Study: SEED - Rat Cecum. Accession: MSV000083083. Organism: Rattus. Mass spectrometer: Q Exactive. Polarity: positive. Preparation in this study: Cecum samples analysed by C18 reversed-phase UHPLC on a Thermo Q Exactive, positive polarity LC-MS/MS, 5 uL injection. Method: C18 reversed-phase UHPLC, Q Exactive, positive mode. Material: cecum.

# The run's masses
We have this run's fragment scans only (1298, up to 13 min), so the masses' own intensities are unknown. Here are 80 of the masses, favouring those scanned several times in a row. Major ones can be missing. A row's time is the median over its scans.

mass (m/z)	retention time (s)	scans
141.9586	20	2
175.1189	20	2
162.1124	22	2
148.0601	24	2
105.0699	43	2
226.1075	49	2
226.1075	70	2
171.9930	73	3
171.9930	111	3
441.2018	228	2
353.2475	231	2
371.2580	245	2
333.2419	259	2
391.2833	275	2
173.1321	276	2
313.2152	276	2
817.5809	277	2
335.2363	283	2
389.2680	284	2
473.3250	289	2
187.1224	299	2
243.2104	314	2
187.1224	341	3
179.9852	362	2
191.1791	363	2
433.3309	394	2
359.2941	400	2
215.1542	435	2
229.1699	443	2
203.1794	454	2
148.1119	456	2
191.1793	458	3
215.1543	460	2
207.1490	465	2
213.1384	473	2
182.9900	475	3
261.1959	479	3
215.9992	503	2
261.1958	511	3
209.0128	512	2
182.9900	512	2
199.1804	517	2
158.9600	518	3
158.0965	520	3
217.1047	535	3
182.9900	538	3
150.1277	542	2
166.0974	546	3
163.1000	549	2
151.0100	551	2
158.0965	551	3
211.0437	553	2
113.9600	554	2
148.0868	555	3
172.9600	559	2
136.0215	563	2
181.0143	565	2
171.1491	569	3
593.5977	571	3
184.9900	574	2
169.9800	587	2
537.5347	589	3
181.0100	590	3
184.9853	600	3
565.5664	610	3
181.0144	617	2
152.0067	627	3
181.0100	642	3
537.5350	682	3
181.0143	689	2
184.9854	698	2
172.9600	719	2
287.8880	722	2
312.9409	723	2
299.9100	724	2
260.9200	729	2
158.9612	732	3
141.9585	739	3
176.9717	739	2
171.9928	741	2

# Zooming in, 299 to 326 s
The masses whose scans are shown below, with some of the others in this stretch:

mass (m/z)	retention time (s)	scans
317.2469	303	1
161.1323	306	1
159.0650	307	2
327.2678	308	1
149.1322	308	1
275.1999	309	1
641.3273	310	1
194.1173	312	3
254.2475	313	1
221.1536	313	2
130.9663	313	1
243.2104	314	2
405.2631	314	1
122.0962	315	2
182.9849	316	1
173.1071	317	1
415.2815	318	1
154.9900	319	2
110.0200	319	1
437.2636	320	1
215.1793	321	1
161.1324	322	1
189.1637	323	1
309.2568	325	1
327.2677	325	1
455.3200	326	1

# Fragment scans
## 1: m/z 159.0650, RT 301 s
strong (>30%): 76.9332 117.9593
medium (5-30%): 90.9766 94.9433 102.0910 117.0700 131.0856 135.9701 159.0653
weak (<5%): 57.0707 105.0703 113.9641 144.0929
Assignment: Reads as inorganic or metal-containing ion. A better scan would help confirm this. Confidence 0.78.

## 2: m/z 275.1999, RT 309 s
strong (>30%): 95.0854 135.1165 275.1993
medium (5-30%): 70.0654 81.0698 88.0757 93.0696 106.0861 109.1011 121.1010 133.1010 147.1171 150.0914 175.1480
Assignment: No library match. No formula scored well. Fragments with one fitting formula: 147.1171 C11H15+, 135.1165 C10H15+, 133.1010 C10H13+, 121.1010 C9H13+, 109.1011 C8H13+, 95.0854 C7H11+, 93.0696 C7H9+, 81.0698 C6H9+, 70.0654 C4H8N+. Possible markers: 70.0654 (proline immonium).

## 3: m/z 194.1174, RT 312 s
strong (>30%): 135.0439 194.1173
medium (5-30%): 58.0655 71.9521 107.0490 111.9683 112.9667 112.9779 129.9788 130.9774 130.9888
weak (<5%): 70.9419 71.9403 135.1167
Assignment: C11H16NO2+; most likely C11H16NO2 as [M]+. No structure assigned.

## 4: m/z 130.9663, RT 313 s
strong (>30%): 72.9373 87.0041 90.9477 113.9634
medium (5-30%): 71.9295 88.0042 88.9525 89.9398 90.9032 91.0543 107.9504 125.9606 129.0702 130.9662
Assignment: Reads as inorganic or metal-containing ion. Confidence 0.80.

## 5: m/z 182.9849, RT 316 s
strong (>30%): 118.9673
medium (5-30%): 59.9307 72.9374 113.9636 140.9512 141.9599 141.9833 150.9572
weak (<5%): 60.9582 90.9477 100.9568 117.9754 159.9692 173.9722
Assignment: Reads as inorganic or metal-containing ion. Confidence 0.80.

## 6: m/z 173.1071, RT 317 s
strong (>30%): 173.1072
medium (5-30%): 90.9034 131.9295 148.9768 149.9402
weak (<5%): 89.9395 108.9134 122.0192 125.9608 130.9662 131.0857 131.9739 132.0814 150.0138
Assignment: Reads as inorganic or metal-containing ion. Confidence 0.80.

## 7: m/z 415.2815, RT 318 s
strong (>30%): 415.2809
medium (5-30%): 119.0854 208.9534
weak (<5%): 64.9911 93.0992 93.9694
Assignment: Tentative composition C24H40NaO4+. Confidence 0.64.
Peak assignments:
m/z 415.2809 C24H40NaO4+ precursor
m/z 119.0854 C9H11+

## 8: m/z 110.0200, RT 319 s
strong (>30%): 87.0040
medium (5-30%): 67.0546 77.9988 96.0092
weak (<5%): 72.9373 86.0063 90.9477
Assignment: Reads as inorganic or metal-containing ion. A better scan would help confirm this. Confidence 0.90.

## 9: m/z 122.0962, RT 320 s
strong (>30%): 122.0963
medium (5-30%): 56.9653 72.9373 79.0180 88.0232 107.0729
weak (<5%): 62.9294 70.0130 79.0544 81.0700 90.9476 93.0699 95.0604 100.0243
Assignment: C8H12N+; most likely C8H11N as [M+H]+. No structure assigned.

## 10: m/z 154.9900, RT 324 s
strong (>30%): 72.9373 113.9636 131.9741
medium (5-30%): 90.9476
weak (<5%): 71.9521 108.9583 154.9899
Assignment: Reads as inorganic or metal-containing ion. Confidence 0.80.

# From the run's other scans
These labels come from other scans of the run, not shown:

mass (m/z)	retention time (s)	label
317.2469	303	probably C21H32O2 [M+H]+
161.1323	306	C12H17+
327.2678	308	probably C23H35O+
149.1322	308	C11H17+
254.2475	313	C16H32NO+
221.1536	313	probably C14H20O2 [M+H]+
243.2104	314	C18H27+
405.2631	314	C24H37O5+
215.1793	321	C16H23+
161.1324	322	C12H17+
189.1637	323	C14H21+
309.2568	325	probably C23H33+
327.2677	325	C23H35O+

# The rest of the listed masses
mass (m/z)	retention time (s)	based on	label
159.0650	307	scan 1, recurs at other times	probably an inorganic or metal-containing ion (perhaps background, or a peak's tail)
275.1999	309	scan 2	not assigned
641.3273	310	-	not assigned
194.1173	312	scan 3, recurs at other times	probably C11H16NO2 [M]+ (perhaps background, or a peak's tail)
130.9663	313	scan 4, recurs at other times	probably an inorganic or metal-containing ion (perhaps background, or a peak's tail)
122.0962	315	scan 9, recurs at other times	probably C8H11N [M+H]+ (perhaps background, or a peak's tail)
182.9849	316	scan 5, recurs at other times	probably an inorganic or metal-containing ion (perhaps background, or a peak's tail)
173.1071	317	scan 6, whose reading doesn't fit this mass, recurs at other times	not assigned (perhaps background, or a peak's tail)
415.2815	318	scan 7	tentatively C24H40NaO4+
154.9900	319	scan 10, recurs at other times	probably an inorganic or metal-containing ion (perhaps background, or a peak's tail)
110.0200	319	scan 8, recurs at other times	probably an inorganic or metal-containing ion (perhaps background, or a peak's tail)
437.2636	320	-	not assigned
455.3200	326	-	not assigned